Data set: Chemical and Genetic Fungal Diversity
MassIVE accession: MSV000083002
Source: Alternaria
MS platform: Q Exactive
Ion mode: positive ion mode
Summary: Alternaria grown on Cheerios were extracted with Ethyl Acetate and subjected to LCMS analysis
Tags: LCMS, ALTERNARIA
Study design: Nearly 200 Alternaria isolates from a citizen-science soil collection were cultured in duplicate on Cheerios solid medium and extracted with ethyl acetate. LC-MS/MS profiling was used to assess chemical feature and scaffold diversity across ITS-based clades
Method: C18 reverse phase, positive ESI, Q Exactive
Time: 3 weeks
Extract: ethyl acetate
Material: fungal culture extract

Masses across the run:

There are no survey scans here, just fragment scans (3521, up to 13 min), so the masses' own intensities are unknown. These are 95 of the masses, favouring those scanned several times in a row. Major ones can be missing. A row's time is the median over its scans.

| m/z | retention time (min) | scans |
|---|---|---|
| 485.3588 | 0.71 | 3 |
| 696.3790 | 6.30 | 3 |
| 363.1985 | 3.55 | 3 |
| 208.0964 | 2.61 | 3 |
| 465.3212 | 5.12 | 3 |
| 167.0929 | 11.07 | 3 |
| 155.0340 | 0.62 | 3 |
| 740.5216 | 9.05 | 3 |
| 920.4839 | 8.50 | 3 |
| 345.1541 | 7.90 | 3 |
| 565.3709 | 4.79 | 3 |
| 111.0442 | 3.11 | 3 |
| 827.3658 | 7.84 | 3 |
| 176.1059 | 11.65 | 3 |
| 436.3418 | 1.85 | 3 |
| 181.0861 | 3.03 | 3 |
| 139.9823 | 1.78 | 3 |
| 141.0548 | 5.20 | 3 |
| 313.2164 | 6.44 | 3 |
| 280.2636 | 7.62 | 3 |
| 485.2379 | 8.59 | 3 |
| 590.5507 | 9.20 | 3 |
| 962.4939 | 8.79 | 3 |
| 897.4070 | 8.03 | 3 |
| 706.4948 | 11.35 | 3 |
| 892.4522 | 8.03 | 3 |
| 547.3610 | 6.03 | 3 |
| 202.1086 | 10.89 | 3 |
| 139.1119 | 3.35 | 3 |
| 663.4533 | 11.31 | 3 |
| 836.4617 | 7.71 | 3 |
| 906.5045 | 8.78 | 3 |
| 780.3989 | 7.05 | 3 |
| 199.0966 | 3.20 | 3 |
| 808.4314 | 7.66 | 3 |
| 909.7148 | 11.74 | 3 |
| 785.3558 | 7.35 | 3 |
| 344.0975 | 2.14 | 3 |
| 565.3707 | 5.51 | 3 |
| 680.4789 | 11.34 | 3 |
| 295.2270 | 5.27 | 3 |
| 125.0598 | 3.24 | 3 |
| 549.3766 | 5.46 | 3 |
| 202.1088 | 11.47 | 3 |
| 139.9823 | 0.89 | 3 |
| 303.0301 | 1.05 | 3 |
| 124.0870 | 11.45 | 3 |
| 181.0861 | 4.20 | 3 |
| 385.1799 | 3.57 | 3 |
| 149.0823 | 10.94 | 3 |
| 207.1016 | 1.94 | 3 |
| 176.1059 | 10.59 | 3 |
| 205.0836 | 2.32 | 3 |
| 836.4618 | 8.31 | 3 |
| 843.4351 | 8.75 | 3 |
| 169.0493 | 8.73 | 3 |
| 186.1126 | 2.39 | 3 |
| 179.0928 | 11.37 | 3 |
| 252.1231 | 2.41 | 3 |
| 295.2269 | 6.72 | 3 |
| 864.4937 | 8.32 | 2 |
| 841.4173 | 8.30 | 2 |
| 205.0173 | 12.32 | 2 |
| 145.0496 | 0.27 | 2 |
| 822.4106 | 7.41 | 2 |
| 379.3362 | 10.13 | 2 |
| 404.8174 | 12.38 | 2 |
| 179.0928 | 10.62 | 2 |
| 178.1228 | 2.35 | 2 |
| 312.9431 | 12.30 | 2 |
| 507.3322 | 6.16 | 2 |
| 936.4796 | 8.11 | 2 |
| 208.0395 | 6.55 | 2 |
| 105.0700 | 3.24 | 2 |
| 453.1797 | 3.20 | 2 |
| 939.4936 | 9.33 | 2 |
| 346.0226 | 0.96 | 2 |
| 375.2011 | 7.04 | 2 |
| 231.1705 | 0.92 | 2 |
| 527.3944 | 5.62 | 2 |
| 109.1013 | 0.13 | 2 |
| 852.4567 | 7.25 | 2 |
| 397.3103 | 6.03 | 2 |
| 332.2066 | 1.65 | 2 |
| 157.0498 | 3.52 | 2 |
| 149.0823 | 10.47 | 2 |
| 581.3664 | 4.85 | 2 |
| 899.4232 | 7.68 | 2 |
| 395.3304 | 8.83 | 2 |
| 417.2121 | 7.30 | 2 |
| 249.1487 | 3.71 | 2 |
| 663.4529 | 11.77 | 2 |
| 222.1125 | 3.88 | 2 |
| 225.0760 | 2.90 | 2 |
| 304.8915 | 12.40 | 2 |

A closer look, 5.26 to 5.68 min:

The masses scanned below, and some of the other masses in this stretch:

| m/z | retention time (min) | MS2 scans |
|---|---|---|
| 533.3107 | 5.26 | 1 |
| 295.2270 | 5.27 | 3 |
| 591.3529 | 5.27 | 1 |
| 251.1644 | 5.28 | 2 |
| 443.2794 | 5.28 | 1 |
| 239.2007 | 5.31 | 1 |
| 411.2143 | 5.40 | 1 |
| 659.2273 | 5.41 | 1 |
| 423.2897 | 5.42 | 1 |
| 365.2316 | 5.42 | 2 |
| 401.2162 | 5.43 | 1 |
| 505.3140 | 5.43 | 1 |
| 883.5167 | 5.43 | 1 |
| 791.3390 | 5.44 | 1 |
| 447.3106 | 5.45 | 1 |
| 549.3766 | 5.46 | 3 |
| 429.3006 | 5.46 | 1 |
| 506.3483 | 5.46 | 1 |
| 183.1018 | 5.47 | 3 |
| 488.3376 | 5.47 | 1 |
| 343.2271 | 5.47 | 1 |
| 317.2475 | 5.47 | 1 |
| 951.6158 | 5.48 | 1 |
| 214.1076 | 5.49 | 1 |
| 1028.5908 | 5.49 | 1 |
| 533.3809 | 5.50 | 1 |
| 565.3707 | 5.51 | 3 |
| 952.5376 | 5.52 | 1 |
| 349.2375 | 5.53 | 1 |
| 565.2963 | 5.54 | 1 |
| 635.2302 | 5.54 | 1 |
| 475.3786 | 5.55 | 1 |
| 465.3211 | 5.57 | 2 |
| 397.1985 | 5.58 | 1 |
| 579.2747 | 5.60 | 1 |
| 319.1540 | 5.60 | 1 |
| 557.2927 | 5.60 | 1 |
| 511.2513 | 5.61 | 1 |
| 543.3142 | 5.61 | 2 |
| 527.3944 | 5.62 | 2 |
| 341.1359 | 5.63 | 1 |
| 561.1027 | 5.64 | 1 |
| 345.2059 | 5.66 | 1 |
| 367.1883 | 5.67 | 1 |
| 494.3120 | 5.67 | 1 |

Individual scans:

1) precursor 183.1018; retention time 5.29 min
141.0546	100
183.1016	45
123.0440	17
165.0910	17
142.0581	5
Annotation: Likely formula C10H14O3 ([M+H]+, ion C10H15O3+).
Candidates for C10H14O3 [M+H]+, with the chance of each:
- CC1CCC2=C(CC(O)CC2=O)O1 (in silico) 0.06
- CC1CCC2=C(O1)C(O)CCC2=O (in silico) 0.06
- CC(C)C1CC2=C(OCCO2)C1=O 0.03
- Phomopone A, CC1CCC2=C(CCC(O)C2=O)O1 0.03
- CC1CC(O)C2=C(CCCC2=O)O1 (in silico) 0.03
- not listed 0.79
Annotated peaks:
- 123.0440: C7H7O2+ (loss of C3H8O)
- 141.0546: C7H9O3+ (loss of C3H6)
- 165.0910: C10H13O2+ (loss of H2O)
- 183.1016: precursor

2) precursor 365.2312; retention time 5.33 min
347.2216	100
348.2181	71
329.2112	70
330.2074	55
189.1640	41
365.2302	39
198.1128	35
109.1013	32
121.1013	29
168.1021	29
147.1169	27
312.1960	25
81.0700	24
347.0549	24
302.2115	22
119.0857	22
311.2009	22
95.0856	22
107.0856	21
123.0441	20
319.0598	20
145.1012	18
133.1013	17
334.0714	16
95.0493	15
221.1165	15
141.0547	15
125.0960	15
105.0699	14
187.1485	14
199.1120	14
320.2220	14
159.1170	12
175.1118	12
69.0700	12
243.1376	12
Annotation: Best ion formula, uncertain: C21H33O5+.
Annotated peaks:
- 69.0700: C5H9+
- 81.0700: C6H9+
- 95.0493: C6H7O+
- 95.0856: C7H11+
- 105.0699: C8H9+
- 107.0856: C8H11+
- 109.1013: C8H13+
- 119.0857: C9H11+
- 121.1013: C9H13+
- 123.0441: C7H7O2+
- 125.0960: C8H13O+
- 133.1013: C10H13+
- 141.0547: C7H9O3+
- 145.1012: C11H13+
- 147.1169: C11H15+
- 159.1170: C12H15+
- 175.1118: C12H15O+
- 187.1485: C14H19+
- 189.1640: C14H21+
- 199.1120: C14H15O+
- 221.1165: C13H17O3+
- 311.2009: C21H27O2+ (loss of 3 H2O)
- 329.2112: C21H29O3+ (loss of 2 H2O)
- 347.2216: C21H31O4+ (loss of H2O)
- 365.2302: precursor

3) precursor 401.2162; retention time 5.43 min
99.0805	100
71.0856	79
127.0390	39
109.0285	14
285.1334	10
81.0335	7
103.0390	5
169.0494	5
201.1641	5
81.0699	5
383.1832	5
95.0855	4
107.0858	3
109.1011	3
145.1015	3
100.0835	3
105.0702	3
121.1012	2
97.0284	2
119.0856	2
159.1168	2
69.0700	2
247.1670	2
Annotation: Likely formula C20H32O8 ([M+H]+, ion C20H33O8+).
Annotated peaks:
- 71.0856: C5H11+
- 81.0335: C5H5O+
- 81.0699: C6H9+
- 99.0805: C6H11O+
- 103.0390: C4H7O3+
- 109.0285: C6H5O2+
- 127.0390: C6H7O3+
- 169.0494: C8H9O4+
- 201.1641: C15H21+
- 285.1334: C14H21O6+

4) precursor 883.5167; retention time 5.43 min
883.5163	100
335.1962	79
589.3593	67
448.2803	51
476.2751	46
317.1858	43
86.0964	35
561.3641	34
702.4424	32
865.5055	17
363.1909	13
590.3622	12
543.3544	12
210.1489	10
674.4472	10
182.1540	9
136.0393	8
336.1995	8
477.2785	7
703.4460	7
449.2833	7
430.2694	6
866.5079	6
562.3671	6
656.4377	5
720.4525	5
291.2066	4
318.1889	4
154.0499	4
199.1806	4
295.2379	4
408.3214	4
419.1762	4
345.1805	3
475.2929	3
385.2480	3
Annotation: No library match. No confident formula. Losses from the precursor: H2O to 865.5055. By mass alone: 154.0499 C7H8NO3+, 86.0964 C5H12N+.

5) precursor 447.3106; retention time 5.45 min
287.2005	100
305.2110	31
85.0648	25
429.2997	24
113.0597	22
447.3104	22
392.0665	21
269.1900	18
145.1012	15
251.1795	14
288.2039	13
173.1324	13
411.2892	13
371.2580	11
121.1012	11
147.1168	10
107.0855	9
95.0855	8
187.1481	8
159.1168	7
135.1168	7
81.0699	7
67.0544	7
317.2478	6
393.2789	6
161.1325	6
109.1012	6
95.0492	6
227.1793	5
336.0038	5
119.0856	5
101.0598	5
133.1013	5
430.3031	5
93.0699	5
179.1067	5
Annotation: Ion formula C27H43O5+; adduct and structure open.
Annotated peaks:
- 67.0544: C5H7+
- 81.0699: C6H9+
- 85.0648: C5H9O+
- 93.0699: C7H9+
- 95.0492: C6H7O+
- 95.0855: C7H11+
- 101.0598: C5H9O2+
- 107.0855: C8H11+
- 109.1012: C8H13+
- 113.0597: C6H9O2+
- 119.0856: C9H11+
- 121.1012: C9H13+
- 133.1013: C10H13+
- 135.1168: C10H15+
- 145.1012: C11H13+
- 147.1168: C11H15+
- 159.1168: C12H15+
- 161.1325: C12H17+
- 173.1324: C13H17+
- 179.1067: C11H15O2+
- 187.1481: C14H19+
- 227.1793: C17H23+
- 269.1900: C19H25O+
- 287.2005: C19H27O2+
- 305.2110: C19H29O3+
- 317.2478: C21H33O2+
- 371.2580: C24H35O3+ (loss of C3H8O2)
- 393.2789: C27H37O2+ (loss of 3 H2O)
- 411.2892: C27H39O3+ (loss of 2 H2O)
- 429.2997: C27H41O4+ (loss of H2O)
- 447.3104: precursor

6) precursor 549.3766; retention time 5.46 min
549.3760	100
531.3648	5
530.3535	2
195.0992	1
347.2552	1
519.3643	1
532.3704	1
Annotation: Likely formula C30H54O7 ([M+Na]+, ion C30H54NaO7+).
Candidates for C30H54O7 [M+Na]+, with the chance of each:
- CC(=CCCC=C(C)CC(O)C(O)C1(C)CCC(C(C)(C)O)O1)CCC(O)C1(C)CCC(C(C)(C)O)O1 (in silico) 0.04
- CC(C)C(CCC(C)C1CC(O)C2C1(C)CCC1C2(O)CC(O)C2(O)CC(O)CCC12C)C(O)C(C)O 0.04
- CC(=CCCC(C)(O)C(O)CCC(C)=CCCC=C(C)CC(O)C(O)C(C)(O)CCC=C(C)CO)CO (in silico) 0.03
- not listed 0.89
Annotated peaks:
- 195.0992: C9H16NaO3+
- 347.2552: C20H36NaO3+
- 519.3643: C29H52NaO6+ (loss of CH2O)
- 531.3648: C30H52NaO6+ (loss of H2O)
- 549.3760: precursor

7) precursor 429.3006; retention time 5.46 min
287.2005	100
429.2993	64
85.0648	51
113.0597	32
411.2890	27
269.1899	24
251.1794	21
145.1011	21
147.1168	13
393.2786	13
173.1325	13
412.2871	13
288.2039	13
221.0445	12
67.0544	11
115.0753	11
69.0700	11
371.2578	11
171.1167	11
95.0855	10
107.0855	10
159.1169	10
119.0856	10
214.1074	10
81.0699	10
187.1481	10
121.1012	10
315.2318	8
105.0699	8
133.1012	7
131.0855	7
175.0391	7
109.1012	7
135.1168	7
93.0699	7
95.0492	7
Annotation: Ion formula C27H41O4+; adduct and structure open.
Annotated peaks:
- 67.0544: C5H7+
- 69.0700: C5H9+
- 81.0699: C6H9+
- 85.0648: C5H9O+
- 93.0699: C7H9+
- 95.0492: C6H7O+
- 95.0855: C7H11+
- 105.0699: C8H9+
- 107.0855: C8H11+
- 109.1012: C8H13+
- 113.0597: C6H9O2+
- 115.0753: C6H11O2+
- 119.0856: C9H11+
- 121.1012: C9H13+
- 131.0855: C10H11+
- 133.1012: C10H13+
- 135.1168: C10H15+
- 145.1011: C11H13+
- 147.1168: C11H15+
- 159.1169: C12H15+
- 171.1167: C13H15+
- 173.1325: C13H17+
- 175.0391: C10H7O3+
- 187.1481: C14H19+
- 251.1794: C19H23+
- 269.1899: C19H25O+
- 287.2005: C19H27O2+
- 315.2318: C21H31O2+
- 371.2578: C24H35O3+ (loss of C3H6O)
- 393.2786: C27H37O2+ (loss of 2 H2O)
- 411.2890: C27H39O3+ (loss of H2O)
- 429.2993: precursor

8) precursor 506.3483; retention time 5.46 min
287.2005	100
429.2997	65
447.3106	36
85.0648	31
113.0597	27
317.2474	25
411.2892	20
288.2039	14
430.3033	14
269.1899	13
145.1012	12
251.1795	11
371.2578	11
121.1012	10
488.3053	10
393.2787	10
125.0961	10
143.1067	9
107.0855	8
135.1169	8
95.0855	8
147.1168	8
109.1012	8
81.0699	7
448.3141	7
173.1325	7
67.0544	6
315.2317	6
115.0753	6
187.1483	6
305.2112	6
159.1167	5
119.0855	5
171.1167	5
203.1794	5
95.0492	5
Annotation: Likely formula C29H44O6 ([M+NH4]+, ion C29H48NO6+).
Candidates for C29H44O6 [M+NH4]+, with the chance of each:
- CC(=O)OC1CC(C)COC12OC1CC3C4CC(=O)C5CC(O)CCC5(C)C4CCC3(C)C1C2C 0.16
- not listed 0.84
Annotated peaks:
- 67.0544: C5H7+
- 81.0699: C6H9+
- 85.0648: C5H9O+
- 95.0492: C6H7O+
- 95.0855: C7H11+
- 107.0855: C8H11+
- 109.1012: C8H13+
- 113.0597: C6H9O2+
- 115.0753: C6H11O2+
- 119.0855: C9H11+
- 121.1012: C9H13+
- 125.0961: C8H13O+
- 135.1169: C10H15+
- 143.1067: C8H15O2+
- 145.1012: C11H13+
- 147.1168: C11H15+
- 159.1167: C12H15+
- 171.1167: C13H15+
- 173.1325: C13H17+
- 187.1483: C14H19+
- 203.1794: C15H23+
- 251.1795: C19H23+
- 269.1899: C19H25O+
- 287.2005: C19H27O2+
- 305.2112: C19H29O3+
- 315.2317: C21H31O2+
- 317.2474: C21H33O2+
- 371.2578: C24H35O3+
- 393.2787: C27H37O2+
- 411.2892: C27H39O3+
- 429.2997: C27H41O4+ (loss of C2H7NO2)
- 447.3106: C27H43O5+ (loss of C2H5NO)

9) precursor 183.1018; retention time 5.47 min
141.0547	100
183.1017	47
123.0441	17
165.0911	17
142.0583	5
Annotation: Ion formula C10H15O3+; adduct and structure open.
Annotated peaks:
- 123.0441: C7H7O2+ (loss of C3H8O)
- 141.0547: C7H9O3+ (loss of C3H6)
- 165.0911: C10H13O2+ (loss of H2O)
- 183.1017: precursor

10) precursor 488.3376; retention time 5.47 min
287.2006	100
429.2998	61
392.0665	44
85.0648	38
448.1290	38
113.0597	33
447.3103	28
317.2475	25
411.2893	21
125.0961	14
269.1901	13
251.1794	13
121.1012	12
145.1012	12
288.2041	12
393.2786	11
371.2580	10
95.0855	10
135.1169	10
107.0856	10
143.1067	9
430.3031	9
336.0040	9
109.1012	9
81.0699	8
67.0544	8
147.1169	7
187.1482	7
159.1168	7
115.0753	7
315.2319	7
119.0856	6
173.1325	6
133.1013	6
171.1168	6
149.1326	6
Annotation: Ion formula C29H46NO5+; adduct and structure open. This ion alone may not settle the call.
Annotated peaks:
- 67.0544: C5H7+
- 81.0699: C6H9+
- 85.0648: C5H9O+
- 95.0855: C7H11+
- 107.0856: C8H11+
- 109.1012: C8H13+
- 113.0597: C6H9O2+
- 115.0753: C6H11O2+
- 119.0856: C9H11+
- 121.1012: C9H13+
- 125.0961: C8H13O+
- 133.1013: C10H13+
- 135.1169: C10H15+
- 143.1067: C8H15O2+
- 145.1012: C11H13+
- 147.1169: C11H15+
- 149.1326: C11H17+
- 159.1168: C12H15+
- 171.1168: C13H15+
- 173.1325: C13H17+
- 187.1482: C14H19+
- 251.1794: C19H23+
- 269.1901: C19H25O+
- 287.2006: C19H27O2+
- 315.2319: C21H31O2+
- 317.2475: C21H33O2+
- 371.2580: C24H35O3+
- 393.2786: C27H37O2+
- 411.2893: C27H39O3+ (loss of C2H7NO2)
- 429.2998: C27H41O4+ (loss of C2H5NO)
- 447.3103: C27H43O5+ (loss of C2H3N)

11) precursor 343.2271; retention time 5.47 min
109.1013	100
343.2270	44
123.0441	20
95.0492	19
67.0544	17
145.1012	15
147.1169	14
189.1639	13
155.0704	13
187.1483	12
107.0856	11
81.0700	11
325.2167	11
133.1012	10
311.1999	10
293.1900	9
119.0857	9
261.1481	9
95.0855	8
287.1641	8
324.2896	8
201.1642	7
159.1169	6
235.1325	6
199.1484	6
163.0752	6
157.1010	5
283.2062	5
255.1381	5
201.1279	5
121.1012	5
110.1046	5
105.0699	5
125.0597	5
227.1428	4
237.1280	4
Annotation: Ion formula C22H31O3+; adduct and structure open. Likely class: Prenol lipids.
Annotated peaks:
- 67.0544: C5H7+
- 81.0700: C6H9+
- 95.0492: C6H7O+
- 95.0855: C7H11+
- 105.0699: C8H9+
- 107.0856: C8H11+
- 109.1013: C8H13+
- 119.0857: C9H11+
- 121.1012: C9H13+
- 123.0441: C7H7O2+
- 125.0597: C7H9O2+
- 133.1012: C10H13+
- 145.1012: C11H13+
- 147.1169: C11H15+
- 155.0704: C8H11O3+
- 157.1010: C12H13+
- 159.1169: C12H15+
- 163.0752: C10H11O2+
- 187.1483: C14H19+
- 189.1639: C14H21+
- 199.1484: C15H19+
- 201.1279: C14H17O+
- 201.1642: C15H21+
- 227.1428: C16H19O+
- 235.1325: C14H19O3+
- 255.1381: C17H19O2+ (loss of C5H12O)
- 261.1481: C16H21O3+ (loss of C6H10)
- 283.2062: C20H27O+ (loss of C2H4O2)
- 287.1641: C18H23O3+ (loss of C4H8)
- 293.1900: C21H25O+
- 311.1999: C21H27O2+ (loss of CH4O)
- 325.2167: C22H29O2+ (loss of H2O)
- 343.2270: precursor

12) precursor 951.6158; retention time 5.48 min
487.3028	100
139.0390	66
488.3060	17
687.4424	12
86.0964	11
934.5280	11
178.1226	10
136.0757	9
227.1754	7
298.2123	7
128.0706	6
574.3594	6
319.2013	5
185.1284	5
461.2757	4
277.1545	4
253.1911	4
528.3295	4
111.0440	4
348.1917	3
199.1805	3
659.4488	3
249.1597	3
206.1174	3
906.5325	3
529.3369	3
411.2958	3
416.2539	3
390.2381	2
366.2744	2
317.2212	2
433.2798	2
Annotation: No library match. No confident formula. By mass alone: 139.0390 C7H7O3+, 136.0757 C8H10NO+, 128.0706 C6H10NO2+, 86.0964 C5H12N+.

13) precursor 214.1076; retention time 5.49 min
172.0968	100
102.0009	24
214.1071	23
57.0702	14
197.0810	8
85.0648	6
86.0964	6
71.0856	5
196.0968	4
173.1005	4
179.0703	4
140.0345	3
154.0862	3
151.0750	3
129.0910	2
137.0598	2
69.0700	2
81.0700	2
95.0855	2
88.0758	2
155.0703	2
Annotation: Ion formula C10H16NO4+; adduct and structure open.
Annotated peaks:
- 57.0702: C4H9+
- 71.0856: C5H11+
- 85.0648: C5H9O+
- 86.0964: C5H12N+
- 172.0968: C8H14NO3+ (loss of C2H2O)
- 179.0703: C10H11O3+ (loss of H2O + NH3)
- 196.0968: C10H14NO3+ (loss of H2O)
- 197.0810: C10H13O4+ (loss of NH3)
- 214.1071: precursor

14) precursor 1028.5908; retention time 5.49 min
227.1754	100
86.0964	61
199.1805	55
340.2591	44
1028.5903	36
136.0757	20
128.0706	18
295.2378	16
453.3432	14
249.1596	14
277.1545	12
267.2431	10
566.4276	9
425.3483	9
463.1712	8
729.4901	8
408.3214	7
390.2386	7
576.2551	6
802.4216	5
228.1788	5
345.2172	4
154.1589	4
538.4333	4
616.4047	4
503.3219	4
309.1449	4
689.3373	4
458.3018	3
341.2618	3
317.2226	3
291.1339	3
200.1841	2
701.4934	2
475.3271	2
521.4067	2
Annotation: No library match. No confident formula. By mass alone: 136.0757 C8H10NO+, 128.0706 C6H10NO2+, 86.0964 C5H12N+.

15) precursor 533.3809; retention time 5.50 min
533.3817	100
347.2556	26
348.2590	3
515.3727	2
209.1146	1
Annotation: Likely formula C30H54O6 ([M+Na]+, ion C30H54NaO6+). Likely class: Prenol lipids.
Annotated peaks:
- 347.2556: C20H36NaO3+
- 515.3727: C30H52NaO5+ (loss of H2O)
- 533.3817: precursor

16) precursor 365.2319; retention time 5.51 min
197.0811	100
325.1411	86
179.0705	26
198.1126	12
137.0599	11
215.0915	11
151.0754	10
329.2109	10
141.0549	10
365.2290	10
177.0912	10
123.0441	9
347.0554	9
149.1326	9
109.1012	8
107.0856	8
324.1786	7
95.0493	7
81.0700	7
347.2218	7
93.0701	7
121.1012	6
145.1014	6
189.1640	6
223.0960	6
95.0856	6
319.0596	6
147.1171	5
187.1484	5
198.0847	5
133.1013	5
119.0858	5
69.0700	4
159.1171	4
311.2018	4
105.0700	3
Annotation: Likely formula C21H32O5 ([M+H]+, ion C21H33O5+).
Annotated peaks:
- 69.0700: C5H9+
- 81.0700: C6H9+
- 93.0701: C7H9+
- 95.0493: C6H7O+
- 95.0856: C7H11+
- 107.0856: C8H11+
- 109.1012: C8H13+
- 119.0858: C9H11+
- 121.1012: C9H13+
- 123.0441: C7H7O2+
- 133.1013: C10H13+
- 137.0599: C8H9O2+
- 141.0549: C7H9O3+
- 145.1014: C11H13+
- 147.1171: C11H15+
- 149.1326: C11H17+
- 151.0754: C9H11O2+
- 177.0912: C11H13O2+
- 179.0705: C10H11O3+
- 187.1484: C14H19+
- 189.1640: C14H21+
- 197.0811: C10H13O4+
- 215.0915: C10H15O5+
- 223.0960: C12H15O4+
- 329.2109: C21H29O3+ (loss of 2 H2O)
- 347.2218: C21H31O4+ (loss of H2O)
- 365.2290: precursor

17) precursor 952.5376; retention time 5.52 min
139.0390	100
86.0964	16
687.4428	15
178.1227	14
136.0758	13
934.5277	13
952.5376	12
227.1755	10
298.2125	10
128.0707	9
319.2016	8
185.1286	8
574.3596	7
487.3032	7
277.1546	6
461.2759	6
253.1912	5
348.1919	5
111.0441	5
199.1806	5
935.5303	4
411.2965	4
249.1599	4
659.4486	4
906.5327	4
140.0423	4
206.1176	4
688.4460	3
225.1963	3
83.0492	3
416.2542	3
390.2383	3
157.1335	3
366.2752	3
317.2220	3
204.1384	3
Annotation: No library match. No confident formula. Losses from the precursor: H2O to 934.5277. By mass alone: 139.0390 C7H7O3+, 136.0758 C8H10NO+, 128.0707 C6H10NO2+, 111.0441 C6H7O2+, 86.0964 C5H12N+.

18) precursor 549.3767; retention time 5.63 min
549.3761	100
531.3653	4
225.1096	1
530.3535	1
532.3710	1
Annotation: Likely formula C30H54O7 ([M+Na]+, ion C30H54NaO7+).
Candidates for C30H54O7 [M+Na]+, with the chance of each:
- CC(=CCCC=C(C)CC(O)C(O)C1(C)CCC(C(C)(C)O)O1)CCC(O)C1(C)CCC(C(C)(C)O)O1 (in silico) 0.04
- CC(C)C(CCC(C)C1CC(O)C2C1(C)CCC1C2(O)CC(O)C2(O)CC(O)CCC12C)C(O)C(C)O 0.04
- CC(=CCCC(C)(O)C(O)CCC(C)=CCCC=C(C)CC(O)C(O)C(C)(O)CCC=C(C)CO)CO (in silico) 0.03
- not listed 0.89
Annotated peaks:
- 225.1096: C10H18NaO4+
- 531.3653: C30H52NaO6+ (loss of H2O)
- 549.3761: precursor

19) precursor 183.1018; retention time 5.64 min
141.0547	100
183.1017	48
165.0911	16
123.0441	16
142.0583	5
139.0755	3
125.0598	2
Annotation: Ion formula C10H15O3+; adduct and structure open.
Annotated peaks:
- 123.0441: C7H7O2+ (loss of C3H8O)
- 141.0547: C7H9O3+ (loss of C3H6)
- 165.0911: C10H13O2+ (loss of H2O)
- 183.1017: precursor

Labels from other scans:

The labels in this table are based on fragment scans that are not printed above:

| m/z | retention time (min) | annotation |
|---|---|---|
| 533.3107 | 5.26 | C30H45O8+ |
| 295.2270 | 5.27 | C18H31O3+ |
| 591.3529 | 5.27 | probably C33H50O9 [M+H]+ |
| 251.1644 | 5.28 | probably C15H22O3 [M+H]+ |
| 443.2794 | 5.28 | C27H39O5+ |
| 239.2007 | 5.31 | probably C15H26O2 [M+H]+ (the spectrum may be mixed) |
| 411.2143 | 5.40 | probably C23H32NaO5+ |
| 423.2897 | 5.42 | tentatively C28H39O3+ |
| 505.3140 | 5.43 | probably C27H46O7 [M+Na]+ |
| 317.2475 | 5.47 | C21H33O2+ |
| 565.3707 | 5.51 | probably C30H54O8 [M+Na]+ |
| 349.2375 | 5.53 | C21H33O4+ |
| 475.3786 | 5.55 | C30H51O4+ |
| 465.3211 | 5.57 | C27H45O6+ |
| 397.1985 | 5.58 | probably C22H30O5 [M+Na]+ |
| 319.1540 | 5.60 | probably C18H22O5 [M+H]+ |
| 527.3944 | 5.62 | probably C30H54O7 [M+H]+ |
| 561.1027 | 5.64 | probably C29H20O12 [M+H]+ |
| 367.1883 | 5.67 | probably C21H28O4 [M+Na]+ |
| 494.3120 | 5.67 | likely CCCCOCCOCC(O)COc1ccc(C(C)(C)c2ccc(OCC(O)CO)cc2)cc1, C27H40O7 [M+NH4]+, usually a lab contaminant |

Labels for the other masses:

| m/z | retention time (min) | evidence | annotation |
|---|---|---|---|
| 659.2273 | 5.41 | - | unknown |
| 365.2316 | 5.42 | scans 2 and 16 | probably C21H32O5 [M+H]+ |
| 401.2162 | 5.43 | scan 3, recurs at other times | probably C20H32O8 [M+H]+ (perhaps background, or a peak's tail) |
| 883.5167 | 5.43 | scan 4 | unknown |
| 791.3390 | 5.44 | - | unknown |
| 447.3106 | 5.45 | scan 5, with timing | probably [M+H-2H2O]+ of the molecule that gives 505.3140 (C27H46O7) |
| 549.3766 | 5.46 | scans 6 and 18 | probably C30H54O7 [M+Na]+ |
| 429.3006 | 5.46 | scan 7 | C27H41O4+ |
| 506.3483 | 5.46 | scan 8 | probably C29H44O6 [M+NH4]+ |
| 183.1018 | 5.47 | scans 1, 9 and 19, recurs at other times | probably C10H14O3 [M+H]+ (perhaps background, or a peak's tail) |
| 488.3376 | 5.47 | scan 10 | probably C29H46NO5+ |
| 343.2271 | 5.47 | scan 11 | C22H31O3+ |
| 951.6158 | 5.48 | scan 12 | unknown |
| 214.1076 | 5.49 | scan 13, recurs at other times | C10H16NO4+ (perhaps background, or a peak's tail) |
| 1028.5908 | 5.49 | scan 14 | unknown |
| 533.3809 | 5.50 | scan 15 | probably C30H54O6 [M+Na]+ |
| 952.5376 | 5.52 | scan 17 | unknown |
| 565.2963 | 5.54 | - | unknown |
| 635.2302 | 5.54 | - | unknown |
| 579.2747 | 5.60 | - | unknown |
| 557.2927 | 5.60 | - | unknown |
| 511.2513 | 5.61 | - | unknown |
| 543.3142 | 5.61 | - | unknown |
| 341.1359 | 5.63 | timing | probably [M+Na]+ of the molecule that gives 319.1540 (C18H22O5) |
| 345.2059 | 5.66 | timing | probably [M+H]+ of the molecule that gives 367.1883 (C21H28O4) |

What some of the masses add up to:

- At 5.43 min, 2 masses probably come from one molecule, C27H46O7: 505.3140 [M+Na]+ and 447.3106 [M+H-2H2O]+.
- At 5.60 min, 2 masses probably come from one molecule, C18H22O5: 319.1540 [M+H]+ and 341.1359 [M+Na]+.
- At 5.67 min, 2 masses probably come from one molecule, C21H28O4: 367.1883 [M+Na]+ and 345.2059 [M+H]+.